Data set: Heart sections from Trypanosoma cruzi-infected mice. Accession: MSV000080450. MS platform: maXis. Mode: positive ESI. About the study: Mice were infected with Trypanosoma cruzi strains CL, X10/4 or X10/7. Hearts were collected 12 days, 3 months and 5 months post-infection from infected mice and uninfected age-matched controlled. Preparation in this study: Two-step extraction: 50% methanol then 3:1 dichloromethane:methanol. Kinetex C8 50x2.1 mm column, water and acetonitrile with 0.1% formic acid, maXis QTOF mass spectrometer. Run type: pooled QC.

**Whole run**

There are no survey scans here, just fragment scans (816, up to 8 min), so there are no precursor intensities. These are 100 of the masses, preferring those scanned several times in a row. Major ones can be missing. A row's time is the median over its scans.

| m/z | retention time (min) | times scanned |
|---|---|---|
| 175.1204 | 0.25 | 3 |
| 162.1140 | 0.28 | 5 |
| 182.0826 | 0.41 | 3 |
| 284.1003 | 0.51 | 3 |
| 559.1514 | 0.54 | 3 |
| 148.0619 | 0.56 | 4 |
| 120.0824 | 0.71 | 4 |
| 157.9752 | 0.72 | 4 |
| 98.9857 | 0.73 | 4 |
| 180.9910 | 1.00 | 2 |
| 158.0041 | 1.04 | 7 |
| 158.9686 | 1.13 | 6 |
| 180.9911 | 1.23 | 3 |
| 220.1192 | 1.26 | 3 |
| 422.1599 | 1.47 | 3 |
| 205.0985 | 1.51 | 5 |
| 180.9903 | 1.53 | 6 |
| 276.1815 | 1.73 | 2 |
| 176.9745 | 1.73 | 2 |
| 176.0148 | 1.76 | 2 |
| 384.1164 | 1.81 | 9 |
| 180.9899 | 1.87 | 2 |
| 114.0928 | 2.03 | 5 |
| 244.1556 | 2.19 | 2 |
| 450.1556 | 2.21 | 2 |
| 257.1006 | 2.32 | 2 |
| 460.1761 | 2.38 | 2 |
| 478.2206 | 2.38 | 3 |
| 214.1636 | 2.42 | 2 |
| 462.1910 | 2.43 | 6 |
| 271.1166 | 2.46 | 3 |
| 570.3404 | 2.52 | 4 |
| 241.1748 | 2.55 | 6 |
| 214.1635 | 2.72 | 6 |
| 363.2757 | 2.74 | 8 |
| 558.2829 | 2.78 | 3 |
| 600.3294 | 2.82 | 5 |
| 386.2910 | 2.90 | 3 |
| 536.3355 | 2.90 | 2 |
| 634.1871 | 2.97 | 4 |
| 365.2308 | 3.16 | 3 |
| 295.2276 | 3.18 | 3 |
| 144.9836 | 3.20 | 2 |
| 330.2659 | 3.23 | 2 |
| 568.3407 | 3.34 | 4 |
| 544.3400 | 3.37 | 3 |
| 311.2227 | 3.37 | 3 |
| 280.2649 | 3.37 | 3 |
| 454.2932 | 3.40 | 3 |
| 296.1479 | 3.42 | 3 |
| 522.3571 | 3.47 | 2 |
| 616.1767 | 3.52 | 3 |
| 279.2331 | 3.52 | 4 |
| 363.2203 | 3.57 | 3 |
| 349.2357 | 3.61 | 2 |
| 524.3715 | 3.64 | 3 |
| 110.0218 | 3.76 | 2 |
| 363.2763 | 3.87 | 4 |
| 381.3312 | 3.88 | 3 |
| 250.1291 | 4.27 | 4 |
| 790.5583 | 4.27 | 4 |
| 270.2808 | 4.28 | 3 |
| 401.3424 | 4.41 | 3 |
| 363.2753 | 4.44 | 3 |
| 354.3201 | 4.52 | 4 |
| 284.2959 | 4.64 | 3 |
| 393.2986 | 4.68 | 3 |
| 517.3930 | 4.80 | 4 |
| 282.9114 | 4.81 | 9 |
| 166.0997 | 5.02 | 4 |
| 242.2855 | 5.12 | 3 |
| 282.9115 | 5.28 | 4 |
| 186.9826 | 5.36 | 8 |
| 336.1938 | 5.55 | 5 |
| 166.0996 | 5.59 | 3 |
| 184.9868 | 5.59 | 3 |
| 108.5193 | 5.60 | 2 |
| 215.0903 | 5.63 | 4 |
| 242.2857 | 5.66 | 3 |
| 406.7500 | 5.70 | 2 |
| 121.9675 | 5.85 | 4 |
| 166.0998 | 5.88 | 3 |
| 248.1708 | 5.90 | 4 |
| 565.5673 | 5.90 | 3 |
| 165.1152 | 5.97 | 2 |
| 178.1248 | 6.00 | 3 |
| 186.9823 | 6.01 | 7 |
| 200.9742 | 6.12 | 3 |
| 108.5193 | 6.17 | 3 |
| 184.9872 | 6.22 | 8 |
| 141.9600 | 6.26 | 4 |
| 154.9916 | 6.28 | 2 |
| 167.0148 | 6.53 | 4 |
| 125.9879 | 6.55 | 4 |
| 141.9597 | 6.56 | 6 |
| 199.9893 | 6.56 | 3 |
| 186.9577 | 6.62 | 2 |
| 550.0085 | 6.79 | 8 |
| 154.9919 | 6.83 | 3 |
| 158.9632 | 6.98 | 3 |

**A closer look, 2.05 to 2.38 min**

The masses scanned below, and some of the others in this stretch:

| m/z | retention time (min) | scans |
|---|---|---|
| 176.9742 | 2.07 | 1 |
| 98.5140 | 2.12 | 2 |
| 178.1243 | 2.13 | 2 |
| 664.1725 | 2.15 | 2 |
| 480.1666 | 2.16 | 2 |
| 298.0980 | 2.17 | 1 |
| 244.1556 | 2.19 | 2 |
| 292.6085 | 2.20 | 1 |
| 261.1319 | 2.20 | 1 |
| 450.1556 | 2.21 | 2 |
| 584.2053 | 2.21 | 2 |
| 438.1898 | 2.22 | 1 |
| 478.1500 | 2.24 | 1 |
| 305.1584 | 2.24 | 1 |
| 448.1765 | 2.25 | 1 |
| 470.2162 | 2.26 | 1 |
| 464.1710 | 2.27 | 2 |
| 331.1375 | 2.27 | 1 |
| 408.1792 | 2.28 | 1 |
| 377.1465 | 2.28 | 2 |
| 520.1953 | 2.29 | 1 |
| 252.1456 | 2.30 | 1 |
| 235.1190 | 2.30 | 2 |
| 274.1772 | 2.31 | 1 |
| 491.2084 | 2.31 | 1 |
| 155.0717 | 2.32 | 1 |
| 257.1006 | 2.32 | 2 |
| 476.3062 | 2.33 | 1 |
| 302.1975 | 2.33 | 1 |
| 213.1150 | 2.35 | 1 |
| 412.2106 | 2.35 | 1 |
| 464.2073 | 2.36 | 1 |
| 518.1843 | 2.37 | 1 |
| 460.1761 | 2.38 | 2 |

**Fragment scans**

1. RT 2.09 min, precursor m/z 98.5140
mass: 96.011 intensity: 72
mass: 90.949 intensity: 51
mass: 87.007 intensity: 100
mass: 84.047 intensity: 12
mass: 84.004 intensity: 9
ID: Unassigned.

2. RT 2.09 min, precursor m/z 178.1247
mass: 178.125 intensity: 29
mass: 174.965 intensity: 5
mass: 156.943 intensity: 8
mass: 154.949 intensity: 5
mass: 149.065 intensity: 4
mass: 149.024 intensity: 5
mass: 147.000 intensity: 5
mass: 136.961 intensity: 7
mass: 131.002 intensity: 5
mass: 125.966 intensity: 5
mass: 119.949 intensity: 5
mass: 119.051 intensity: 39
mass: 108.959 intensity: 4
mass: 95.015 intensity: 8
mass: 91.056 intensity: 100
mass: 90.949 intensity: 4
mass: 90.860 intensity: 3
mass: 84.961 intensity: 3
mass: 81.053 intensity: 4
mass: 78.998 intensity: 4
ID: The ion is C11H16NO+. A better scan would help confirm this. Estimated probability 0.97.
Fragment ions: m/z 178.125 C11H16NO+ precursor | m/z 119.051 C8H7O+ (loss of C3H9N) | m/z 91.056 C7H7+ (loss of C4H9NO)
Structure candidates for C11H16NO [M]+, most likely first: (2-formylphenyl)methyl-trimethylazanium, C[N+](C)(C)Cc1ccccc1C=O, p=34% | (4-formylphenyl)methyl-trimethylazanium, C[N+](C)(C)Cc1ccc(C=O)cc1, p=22% | trimethyl-(2-oxo-1-phenylethyl)azanium, C[N+](C)(C)C(C=O)c1ccccc1, p=5% | trimethyl(phenacyl)azanium, C[N+](C)(C)CC(=O)c1ccccc1, p=4% | something else, p=35%

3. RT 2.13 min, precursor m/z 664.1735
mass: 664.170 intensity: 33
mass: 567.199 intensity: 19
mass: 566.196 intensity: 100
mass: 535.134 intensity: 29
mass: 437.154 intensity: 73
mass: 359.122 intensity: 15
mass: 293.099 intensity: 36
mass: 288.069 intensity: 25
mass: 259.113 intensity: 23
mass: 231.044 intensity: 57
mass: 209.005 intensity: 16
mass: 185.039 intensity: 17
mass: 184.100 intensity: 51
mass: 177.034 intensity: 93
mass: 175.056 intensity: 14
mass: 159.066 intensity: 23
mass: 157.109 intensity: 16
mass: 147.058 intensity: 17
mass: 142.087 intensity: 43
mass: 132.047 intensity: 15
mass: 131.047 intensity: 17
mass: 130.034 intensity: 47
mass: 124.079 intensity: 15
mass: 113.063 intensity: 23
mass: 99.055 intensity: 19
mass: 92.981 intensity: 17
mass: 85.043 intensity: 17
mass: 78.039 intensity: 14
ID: Losses from the precursor: H3PO4 to 566.196, C5H7NO3 to 535.134.

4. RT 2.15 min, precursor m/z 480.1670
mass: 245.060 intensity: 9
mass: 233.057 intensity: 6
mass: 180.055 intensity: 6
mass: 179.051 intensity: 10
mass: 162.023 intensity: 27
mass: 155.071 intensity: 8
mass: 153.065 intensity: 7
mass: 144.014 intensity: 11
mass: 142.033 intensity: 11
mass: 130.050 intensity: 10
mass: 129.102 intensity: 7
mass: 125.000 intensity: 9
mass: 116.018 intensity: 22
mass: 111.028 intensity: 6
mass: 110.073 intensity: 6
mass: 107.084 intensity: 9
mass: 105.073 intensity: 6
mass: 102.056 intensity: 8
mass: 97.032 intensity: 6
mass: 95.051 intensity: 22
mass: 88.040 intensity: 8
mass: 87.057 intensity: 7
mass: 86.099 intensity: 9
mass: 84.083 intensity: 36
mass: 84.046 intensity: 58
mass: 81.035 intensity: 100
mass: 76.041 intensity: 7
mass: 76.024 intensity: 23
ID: Likely formula C18H29N3O10S ([M+H]+, ion C18H30N3O10S+). Estimated probability 0.85. Class: Carboxylic acids and derivatives.
Fragment ions: m/z 233.057 C11H9N2O4+ | m/z 180.055 C11H6N3+ | m/z 162.023 C5H8NO3S+ | m/z 155.071 C8H11O3+ | m/z 142.033 C6H8NOS+ | m/z 130.050 C5H8NO3+ | m/z 129.102 C6H13N2O+ | m/z 125.000 C4HN2O3+ | m/z 116.018 C4H6NOS+ | m/z 110.073 C5H8N3+ | m/z 107.084 C3H11N2O2+ | m/z 102.056 C4H8NO2+ | m/z 95.051 C6H7O+ | m/z 88.040 C3H6NO2+ | m/z 87.057 C3H7N2O+ | m/z 86.099 C5H12N+ | m/z 84.083 C5H10N+ | m/z 84.046 C4H6NO+ | m/z 81.035 C5H5O+ | m/z 76.041 C2H6NO2+ | m/z 76.024 C2H6NS+

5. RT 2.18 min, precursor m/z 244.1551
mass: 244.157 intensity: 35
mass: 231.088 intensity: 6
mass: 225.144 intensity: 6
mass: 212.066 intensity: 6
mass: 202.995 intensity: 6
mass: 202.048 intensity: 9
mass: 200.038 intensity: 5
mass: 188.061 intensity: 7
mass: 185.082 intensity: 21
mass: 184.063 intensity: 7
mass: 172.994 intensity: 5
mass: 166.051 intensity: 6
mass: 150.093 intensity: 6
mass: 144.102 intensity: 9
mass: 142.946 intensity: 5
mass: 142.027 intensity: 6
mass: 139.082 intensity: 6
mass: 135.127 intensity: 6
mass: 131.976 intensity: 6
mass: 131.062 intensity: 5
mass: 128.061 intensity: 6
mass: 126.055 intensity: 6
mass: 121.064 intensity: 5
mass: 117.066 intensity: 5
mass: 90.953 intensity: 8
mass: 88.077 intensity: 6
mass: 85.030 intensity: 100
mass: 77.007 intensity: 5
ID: Level 3: CAR 5:1 | C12H21NO4 | [M+H]+. Double-bond position and branching are not determined.
Fragment ions: m/z 244.157 C12H22NO4+ precursor | m/z 185.082 C9H13O4+ (loss of C3H9N) | m/z 150.093 C9H12NO+ | m/z 144.102 C7H14NO2+ | m/z 126.055 C6H8NO2+ | m/z 88.077 C4H10NO+ | m/z 85.030 C4H5O2+

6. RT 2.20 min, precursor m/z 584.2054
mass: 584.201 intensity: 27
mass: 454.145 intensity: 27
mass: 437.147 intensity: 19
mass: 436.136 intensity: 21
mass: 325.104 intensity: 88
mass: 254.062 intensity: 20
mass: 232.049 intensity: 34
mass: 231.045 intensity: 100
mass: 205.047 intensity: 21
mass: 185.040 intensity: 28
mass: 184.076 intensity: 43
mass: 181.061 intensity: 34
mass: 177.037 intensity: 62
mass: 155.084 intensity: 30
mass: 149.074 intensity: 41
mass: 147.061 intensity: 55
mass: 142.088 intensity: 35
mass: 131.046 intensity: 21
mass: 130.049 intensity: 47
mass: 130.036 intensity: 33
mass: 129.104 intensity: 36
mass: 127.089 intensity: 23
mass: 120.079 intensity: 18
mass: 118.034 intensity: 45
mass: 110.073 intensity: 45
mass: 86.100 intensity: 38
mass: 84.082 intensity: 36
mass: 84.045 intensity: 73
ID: Fragments with one fitting formula: 84.082 C5H10N+.

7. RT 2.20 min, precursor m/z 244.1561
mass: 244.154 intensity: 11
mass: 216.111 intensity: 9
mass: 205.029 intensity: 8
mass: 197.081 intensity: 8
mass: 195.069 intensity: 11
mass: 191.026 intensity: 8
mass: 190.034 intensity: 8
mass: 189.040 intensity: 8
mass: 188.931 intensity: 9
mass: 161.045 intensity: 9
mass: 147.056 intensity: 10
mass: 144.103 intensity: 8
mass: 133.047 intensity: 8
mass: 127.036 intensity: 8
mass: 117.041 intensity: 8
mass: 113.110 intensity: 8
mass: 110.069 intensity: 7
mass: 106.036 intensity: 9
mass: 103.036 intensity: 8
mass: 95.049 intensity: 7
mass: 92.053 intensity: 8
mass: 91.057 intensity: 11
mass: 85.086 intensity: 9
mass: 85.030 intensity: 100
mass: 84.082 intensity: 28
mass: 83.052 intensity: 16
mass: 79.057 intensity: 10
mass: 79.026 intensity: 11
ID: Best ion formula, uncertain: C12H22NO4+. Estimated probability 0.79.
Fragment ions: m/z 144.103 C7H14NO2+ | m/z 95.049 C6H7O+ | m/z 91.057 C7H7+ | m/z 85.030 C4H5O2+ | m/z 84.082 C5H10N+ | m/z 79.057 C6H7+

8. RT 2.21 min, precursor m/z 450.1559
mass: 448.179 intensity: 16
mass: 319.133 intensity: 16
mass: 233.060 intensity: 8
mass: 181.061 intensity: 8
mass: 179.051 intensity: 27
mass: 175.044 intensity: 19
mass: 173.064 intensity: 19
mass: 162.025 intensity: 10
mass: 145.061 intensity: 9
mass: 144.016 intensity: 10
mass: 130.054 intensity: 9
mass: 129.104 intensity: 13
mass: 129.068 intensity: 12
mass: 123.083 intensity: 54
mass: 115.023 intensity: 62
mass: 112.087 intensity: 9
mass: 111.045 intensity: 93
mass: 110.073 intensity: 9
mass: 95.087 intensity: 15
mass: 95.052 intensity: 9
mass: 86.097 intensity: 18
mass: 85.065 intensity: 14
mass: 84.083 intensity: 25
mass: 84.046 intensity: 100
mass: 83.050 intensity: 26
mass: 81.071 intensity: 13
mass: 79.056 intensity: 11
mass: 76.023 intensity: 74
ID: Likely formula C17H27N3O9S ([M+H]+, ion C17H28N3O9S+). Estimated probability 0.89. Class: Carboxylic acids and derivatives.
Fragment ions: m/z 181.061 C8H9N2O3+ | m/z 175.044 C7H11O3S+ | m/z 173.064 C8H13O2S+ | m/z 162.025 C5H8NO3S+ | m/z 145.061 C5H9N2O3+ | m/z 129.104 C6H13N2O+ | m/z 129.068 C5H9N2O2+ | m/z 123.083 C8H11O+ | m/z 115.023 C5H7OS+ | m/z 112.087 C5H10N3+ | m/z 111.045 C6H7O2+ | m/z 110.073 C5H8N3+ | m/z 95.087 C7H11+ | m/z 86.097 C5H12N+ | m/z 85.065 C5H9O+ | m/z 84.083 C5H10N+ | m/z 84.046 C4H6NO+ | m/z 83.050 C5H7O+ | m/z 81.071 C6H9+ | m/z 79.056 C6H7+ | m/z 76.023 C2H6NS+

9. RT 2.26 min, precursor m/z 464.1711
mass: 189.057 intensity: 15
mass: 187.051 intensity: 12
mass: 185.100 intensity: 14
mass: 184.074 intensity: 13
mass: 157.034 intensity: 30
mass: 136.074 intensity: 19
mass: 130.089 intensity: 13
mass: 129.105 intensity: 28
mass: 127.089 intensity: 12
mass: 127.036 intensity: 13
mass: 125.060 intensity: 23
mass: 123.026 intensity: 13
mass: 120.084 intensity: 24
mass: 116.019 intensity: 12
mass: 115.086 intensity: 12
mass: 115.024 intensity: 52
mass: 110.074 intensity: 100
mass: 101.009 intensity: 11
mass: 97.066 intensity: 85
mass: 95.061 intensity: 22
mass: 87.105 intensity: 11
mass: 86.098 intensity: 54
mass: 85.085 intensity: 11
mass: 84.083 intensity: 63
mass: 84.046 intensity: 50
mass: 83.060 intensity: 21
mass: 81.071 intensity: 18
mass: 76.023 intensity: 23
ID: Likely formula C18H29N3O9S ([M+H]+, ion C18H30N3O9S+). Estimated probability 0.73.
Fragment ions: m/z 189.057 C11H9O3+ | m/z 187.051 C10H7N2O2+ | m/z 136.074 C3H10N3O3+ | m/z 129.105 C6H13N2O+ | m/z 127.089 C6H11N2O+ | m/z 125.060 C7H9O2+ | m/z 116.019 C4H6NOS+ | m/z 115.086 C5H11N2O+ | m/z 115.024 C5H7OS+ | m/z 97.066 C6H9O+ | m/z 95.061 C5H7N2+ | m/z 86.098 C5H12N+ | m/z 84.083 C5H10N+ | m/z 84.046 C4H6NO+ | m/z 83.060 C4H7N2+ | m/z 81.071 C6H9+ | m/z 76.023 C2H6NS+

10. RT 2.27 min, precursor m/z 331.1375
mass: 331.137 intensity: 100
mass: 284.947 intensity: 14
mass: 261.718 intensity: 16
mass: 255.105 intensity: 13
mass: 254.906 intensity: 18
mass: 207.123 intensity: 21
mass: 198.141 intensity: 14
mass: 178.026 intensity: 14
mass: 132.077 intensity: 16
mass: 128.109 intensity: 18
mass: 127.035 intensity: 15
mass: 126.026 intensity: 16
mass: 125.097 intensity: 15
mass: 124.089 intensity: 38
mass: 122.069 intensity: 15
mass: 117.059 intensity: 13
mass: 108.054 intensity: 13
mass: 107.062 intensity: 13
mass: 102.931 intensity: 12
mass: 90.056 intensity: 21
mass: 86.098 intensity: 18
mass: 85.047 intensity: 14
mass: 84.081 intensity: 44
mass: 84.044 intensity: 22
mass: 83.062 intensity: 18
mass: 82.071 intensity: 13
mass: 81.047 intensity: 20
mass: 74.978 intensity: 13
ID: Fragments with one fitting formula: 90.056 C3H8NO2+, 86.098 C5H12N+, 84.081 C5H10N+, 83.062 C4H7N2+, 81.047 C4H5N2+.

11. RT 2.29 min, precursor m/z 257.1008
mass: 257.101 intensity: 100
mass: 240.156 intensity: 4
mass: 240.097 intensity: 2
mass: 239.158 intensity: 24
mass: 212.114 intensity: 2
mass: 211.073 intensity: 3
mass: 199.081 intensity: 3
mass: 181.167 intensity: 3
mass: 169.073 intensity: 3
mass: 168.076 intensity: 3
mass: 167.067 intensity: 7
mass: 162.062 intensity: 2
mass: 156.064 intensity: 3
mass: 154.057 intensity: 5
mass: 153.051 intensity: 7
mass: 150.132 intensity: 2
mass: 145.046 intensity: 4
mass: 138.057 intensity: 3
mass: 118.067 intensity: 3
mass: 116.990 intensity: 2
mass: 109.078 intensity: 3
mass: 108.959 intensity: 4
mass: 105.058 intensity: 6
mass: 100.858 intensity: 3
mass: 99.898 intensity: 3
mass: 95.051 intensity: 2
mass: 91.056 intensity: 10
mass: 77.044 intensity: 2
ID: Best ion formula, uncertain: C10H18NaO6+. This ion alone may not settle the call.

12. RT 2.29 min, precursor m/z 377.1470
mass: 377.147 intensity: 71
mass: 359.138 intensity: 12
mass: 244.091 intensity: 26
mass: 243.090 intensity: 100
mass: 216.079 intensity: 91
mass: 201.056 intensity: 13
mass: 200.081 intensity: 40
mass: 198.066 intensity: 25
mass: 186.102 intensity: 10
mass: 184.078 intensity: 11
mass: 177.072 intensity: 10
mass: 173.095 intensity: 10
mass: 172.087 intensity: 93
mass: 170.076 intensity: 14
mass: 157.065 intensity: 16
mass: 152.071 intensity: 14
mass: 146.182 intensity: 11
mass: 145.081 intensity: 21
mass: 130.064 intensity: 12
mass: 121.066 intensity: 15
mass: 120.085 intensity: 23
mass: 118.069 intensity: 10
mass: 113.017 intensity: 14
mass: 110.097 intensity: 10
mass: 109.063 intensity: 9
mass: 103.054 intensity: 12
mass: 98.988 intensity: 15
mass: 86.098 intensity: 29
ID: Likely Riboflavin, Cc1cc2nc3c(=O)[nH]c(=O)nc-3n(CC(O)C(O)C(O)CO)c2cc1C (C17H20N4O6, [M+H]+). Estimated probability 0.78. Class: Pteridines and derivatives.
Fragment ions: m/z 377.147 C17H21N4O6+ precursor | m/z 359.138 C17H19N4O5+ (loss of H2O) | m/z 216.079 C11H10N3O2+ | m/z 201.056 C12H9O3+ | m/z 184.078 C12H10NO+ | m/z 177.072 C14H9+ | m/z 173.095 C7H13N2O3+ | m/z 121.066 C8H9O+ | m/z 110.097 C7H12N+ | m/z 109.063 C2H9N2O3+ | m/z 103.054 C8H7+ | m/z 86.098 C5H12N+
Structure candidates for C17H20N4O6 [M+H]+, most likely first: Riboflavin, Cc1cc2nc3c(=O)[nH]c(=O)nc-3n(CC(O)C(O)C(O)CO)c2cc1C, p=78% | Cc1cc2nc3[nH]c(=O)n(CC(O)C(O)C(O)CO)c(=O)c3nc2cc1C, p=7% | Cc1cc2nc(-c3nnco3)c(=O)n(CC(O)C(O)C(O)CO)c2cc1C, p=6% | something else, p=9%

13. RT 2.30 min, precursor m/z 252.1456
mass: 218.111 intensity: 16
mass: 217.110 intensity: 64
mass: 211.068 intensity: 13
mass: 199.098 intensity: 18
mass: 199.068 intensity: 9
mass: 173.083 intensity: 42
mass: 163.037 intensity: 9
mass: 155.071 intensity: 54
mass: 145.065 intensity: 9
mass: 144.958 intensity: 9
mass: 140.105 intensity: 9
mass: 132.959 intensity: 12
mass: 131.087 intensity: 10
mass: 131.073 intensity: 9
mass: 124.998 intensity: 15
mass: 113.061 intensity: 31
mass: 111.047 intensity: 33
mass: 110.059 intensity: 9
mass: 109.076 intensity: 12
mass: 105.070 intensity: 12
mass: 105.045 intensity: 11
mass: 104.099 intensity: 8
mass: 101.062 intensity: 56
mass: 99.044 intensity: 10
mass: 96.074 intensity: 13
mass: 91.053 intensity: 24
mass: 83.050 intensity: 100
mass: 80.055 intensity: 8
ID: Best ion formula, uncertain: C10H22NO6+. This ion alone may not settle the call. Estimated probability 0.78.
Fragment ions: m/z 217.110 C10H17O5+ (loss of H2O + NH3) | m/z 199.098 C10H15O4+ (loss of 2 H2O + NH3) | m/z 173.083 C8H13O4+ | m/z 155.071 C8H11O3+ | m/z 131.073 C6H11O3+ | m/z 113.061 C6H9O2+ | m/z 111.047 C6H7O2+ | m/z 105.070 C8H9+ | m/z 101.062 C5H9O2+ | m/z 99.044 C5H7O2+ | m/z 91.053 C7H7+ | m/z 83.050 C5H7O+

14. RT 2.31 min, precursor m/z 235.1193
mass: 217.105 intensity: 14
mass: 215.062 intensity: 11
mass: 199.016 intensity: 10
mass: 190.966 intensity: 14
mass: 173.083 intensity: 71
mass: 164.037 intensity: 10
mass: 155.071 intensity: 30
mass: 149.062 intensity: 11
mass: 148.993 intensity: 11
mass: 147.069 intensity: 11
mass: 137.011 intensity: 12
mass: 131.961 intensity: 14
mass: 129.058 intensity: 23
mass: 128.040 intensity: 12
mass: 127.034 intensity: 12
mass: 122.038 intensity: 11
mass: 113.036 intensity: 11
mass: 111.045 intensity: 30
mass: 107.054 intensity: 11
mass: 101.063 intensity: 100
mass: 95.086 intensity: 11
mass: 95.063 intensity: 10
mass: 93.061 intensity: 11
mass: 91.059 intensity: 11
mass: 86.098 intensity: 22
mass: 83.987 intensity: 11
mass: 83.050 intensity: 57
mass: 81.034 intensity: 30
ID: Best ion formula, uncertain: C11H15N4O2+. Estimated probability 0.66.
Fragment ions: m/z 173.083 C9H9N4+ (loss of C2H6O2) | m/z 149.062 C9H9O2+ (loss of C2H6N4) | m/z 147.069 C7H7N4+ (loss of C4H8O2) | m/z 137.011 C4HN4O2+ (loss of C7H14) | m/z 113.036 C4H5N2O2+ | m/z 111.045 C6H7O2+ | m/z 95.086 C7H11+ | m/z 95.063 C5H7N2+ | m/z 86.098 C5H12N+ | m/z 83.050 C5H7O+ | m/z 81.034 C5H5O+

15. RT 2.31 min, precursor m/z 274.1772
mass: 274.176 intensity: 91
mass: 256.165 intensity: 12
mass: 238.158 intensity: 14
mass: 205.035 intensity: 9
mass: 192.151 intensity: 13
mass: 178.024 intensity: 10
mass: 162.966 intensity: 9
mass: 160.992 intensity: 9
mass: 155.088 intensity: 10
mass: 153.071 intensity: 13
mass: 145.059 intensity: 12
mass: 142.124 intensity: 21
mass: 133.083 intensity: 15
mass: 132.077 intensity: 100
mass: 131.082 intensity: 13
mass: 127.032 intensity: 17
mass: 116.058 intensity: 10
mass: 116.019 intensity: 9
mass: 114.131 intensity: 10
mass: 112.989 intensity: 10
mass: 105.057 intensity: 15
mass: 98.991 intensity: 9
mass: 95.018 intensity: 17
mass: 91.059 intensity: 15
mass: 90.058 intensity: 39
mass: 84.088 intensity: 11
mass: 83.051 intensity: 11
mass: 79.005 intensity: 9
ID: Best ion formula, uncertain: C12H24N3O4+. Estimated probability 0.81. Class: Carboxylic acids and derivatives. A better scan would help confirm this.
Fragment ions: m/z 274.176 C12H24N3O4+ precursor | m/z 238.158 C12H20N3O2+ (loss of 2 H2O) | m/z 192.151 C11H18N3+ | m/z 142.124 C8H16NO+ | m/z 132.077 C4H10N3O2+ | m/z 131.082 C5H11N2O2+ | m/z 114.131 C7H16N+ | m/z 112.989 C4HO4+ | m/z 105.057 C4H9O3+ | m/z 83.051 C5H7O+

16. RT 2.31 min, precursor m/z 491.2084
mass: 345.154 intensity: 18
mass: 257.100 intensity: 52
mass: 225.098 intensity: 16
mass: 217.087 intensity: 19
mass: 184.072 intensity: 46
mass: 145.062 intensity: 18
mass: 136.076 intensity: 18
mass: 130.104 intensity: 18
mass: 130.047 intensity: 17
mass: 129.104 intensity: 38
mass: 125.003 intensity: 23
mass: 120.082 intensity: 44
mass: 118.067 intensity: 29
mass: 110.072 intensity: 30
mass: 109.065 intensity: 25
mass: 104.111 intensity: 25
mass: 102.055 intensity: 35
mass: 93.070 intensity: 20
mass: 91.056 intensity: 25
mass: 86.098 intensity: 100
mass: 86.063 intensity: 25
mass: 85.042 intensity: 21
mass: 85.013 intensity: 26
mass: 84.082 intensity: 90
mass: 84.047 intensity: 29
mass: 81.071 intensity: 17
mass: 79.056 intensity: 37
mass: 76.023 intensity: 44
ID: Losses from the precursor: C6H10O4 to 345.154. Fragments with one fitting formula: 102.055 C4H8NO2+, 86.098 C5H12N+, 86.063 C4H8NO+, 85.042 C3H5N2O+, 84.082 C5H10N+, 84.047 C4H6NO+, 79.056 C6H7+.

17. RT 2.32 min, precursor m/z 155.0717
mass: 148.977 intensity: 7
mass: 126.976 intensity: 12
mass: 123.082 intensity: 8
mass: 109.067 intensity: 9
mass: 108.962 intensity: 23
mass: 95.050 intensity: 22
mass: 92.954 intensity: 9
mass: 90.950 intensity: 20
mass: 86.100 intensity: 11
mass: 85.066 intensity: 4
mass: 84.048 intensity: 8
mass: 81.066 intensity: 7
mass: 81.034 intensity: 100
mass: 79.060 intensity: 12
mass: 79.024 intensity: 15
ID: Likely formula C8H10O3 ([M+H]+, ion C8H11O3+). Estimated probability 0.85.
Fragment ions: m/z 109.067 C7H9O+ (loss of CH2O2) | m/z 95.050 C6H7O+ (loss of C2H4O2) | m/z 81.034 C5H5O+ (loss of C3H6O2)
Structure candidates for C8H10O3 [M+H]+, most likely first: Furfuryl propionate, CCC(=O)OCc1ccco1, p=9% | methyl 3-(furan-3-yl)propanoate, COC(=O)CCc1ccoc1, p=8% | 2H-pyran-2-yl propanoate, CCC(=O)OC1C=CC=CO1, p=4% | something else, p=79%

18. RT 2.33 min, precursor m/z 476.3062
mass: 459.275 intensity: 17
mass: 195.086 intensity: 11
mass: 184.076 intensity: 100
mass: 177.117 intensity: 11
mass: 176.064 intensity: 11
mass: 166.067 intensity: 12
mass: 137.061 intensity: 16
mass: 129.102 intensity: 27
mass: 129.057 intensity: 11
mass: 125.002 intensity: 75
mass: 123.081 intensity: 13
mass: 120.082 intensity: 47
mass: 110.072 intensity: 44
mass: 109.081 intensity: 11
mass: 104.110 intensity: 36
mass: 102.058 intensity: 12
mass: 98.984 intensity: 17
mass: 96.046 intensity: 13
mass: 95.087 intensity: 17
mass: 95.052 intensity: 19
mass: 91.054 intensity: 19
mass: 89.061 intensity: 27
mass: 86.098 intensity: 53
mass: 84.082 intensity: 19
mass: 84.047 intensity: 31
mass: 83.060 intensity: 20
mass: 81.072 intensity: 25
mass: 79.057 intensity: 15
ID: Fragments with one fitting formula: 104.110 C5H14NO+, 95.087 C7H11+, 95.052 C6H7O+, 89.061 C4H9O2+, 86.098 C5H12N+, 84.082 C5H10N+, 84.047 C4H6NO+, 81.072 C6H9+.

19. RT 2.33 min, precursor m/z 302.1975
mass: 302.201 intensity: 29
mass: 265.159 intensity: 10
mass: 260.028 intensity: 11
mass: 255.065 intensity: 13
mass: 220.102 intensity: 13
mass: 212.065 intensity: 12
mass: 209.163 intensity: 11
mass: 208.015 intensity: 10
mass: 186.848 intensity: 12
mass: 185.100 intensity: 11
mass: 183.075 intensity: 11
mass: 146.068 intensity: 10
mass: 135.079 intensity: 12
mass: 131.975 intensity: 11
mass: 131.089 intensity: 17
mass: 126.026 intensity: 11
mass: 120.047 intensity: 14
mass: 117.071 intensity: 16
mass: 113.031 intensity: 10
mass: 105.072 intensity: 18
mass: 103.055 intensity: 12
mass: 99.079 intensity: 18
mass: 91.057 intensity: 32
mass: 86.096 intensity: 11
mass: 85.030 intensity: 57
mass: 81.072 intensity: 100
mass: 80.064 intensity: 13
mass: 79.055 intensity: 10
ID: Likely formula C15H27NO5 ([M+H]+, ion C15H28NO5+). A better scan would help confirm this. Estimated probability 0.71.
Fragment ions: m/z 302.201 C15H28NO5+ precursor | m/z 131.089 C10H11+ | m/z 120.047 C7H6NO+ | m/z 117.071 C9H9+ | m/z 105.072 C8H9+ | m/z 103.055 C8H7+ | m/z 86.096 C5H12N+ | m/z 85.030 C4H5O2+ | m/z 81.072 C6H9+ | m/z 79.055 C6H7+

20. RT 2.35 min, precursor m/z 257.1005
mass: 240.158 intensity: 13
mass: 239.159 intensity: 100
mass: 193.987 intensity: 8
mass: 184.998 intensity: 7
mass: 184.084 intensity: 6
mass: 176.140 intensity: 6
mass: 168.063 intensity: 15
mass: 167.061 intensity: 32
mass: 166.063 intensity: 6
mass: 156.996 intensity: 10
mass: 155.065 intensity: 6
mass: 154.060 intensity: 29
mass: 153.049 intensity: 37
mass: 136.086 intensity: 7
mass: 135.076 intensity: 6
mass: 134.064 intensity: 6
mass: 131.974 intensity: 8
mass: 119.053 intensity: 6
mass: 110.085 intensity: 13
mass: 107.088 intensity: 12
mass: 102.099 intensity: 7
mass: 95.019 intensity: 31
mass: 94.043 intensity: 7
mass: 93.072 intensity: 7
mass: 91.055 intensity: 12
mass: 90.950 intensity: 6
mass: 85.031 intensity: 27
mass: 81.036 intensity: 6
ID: Best ion formula, uncertain: C11H14N4NaO2+. This ion alone may not settle the call.

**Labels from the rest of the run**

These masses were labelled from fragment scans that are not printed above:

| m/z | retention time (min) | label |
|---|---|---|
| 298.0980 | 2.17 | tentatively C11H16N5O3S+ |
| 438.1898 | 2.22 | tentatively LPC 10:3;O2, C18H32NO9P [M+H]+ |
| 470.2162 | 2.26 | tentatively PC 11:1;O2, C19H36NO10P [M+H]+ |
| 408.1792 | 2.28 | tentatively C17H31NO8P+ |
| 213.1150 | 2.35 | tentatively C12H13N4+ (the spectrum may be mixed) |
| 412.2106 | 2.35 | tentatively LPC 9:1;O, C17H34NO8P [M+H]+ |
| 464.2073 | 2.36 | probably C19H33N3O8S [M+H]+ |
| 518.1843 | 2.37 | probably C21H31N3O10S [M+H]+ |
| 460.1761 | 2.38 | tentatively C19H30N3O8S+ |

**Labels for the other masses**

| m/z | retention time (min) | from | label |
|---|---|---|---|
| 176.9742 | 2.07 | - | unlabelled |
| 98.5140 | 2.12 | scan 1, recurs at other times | unlabelled (perhaps background, or a peak's tail) |
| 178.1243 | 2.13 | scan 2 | probably C11H16NO+ |
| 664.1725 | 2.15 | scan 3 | unlabelled |
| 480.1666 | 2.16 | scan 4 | probably C18H29N3O10S [M+H]+ |
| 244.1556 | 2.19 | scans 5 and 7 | CAR 5:1, C12H21NO4 [M+H]+ |
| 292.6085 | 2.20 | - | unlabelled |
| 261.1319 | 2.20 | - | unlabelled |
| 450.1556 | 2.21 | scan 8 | probably C17H27N3O9S [M+H]+ |
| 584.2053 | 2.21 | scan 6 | unlabelled |
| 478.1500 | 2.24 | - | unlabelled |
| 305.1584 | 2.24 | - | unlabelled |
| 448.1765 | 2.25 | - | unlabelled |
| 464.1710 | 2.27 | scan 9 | probably C18H29N3O9S [M+H]+ |
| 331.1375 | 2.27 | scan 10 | unlabelled |
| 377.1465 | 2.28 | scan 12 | likely Riboflavin, C17H20N4O6 [M+H]+ |
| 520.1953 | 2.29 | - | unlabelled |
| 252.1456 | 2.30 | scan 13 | tentatively C10H22NO6+ |
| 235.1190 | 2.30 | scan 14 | tentatively C11H15N4O2+ |
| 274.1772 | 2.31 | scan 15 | tentatively C12H24N3O4+ |
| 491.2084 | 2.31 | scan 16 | unlabelled |
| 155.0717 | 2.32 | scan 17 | probably C8H10O3 [M+H]+ |
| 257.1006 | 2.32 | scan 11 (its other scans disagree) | tentatively C10H18NaO6+ |
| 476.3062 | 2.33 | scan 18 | unlabelled |
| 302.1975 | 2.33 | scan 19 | probably C15H27NO5 [M+H]+ |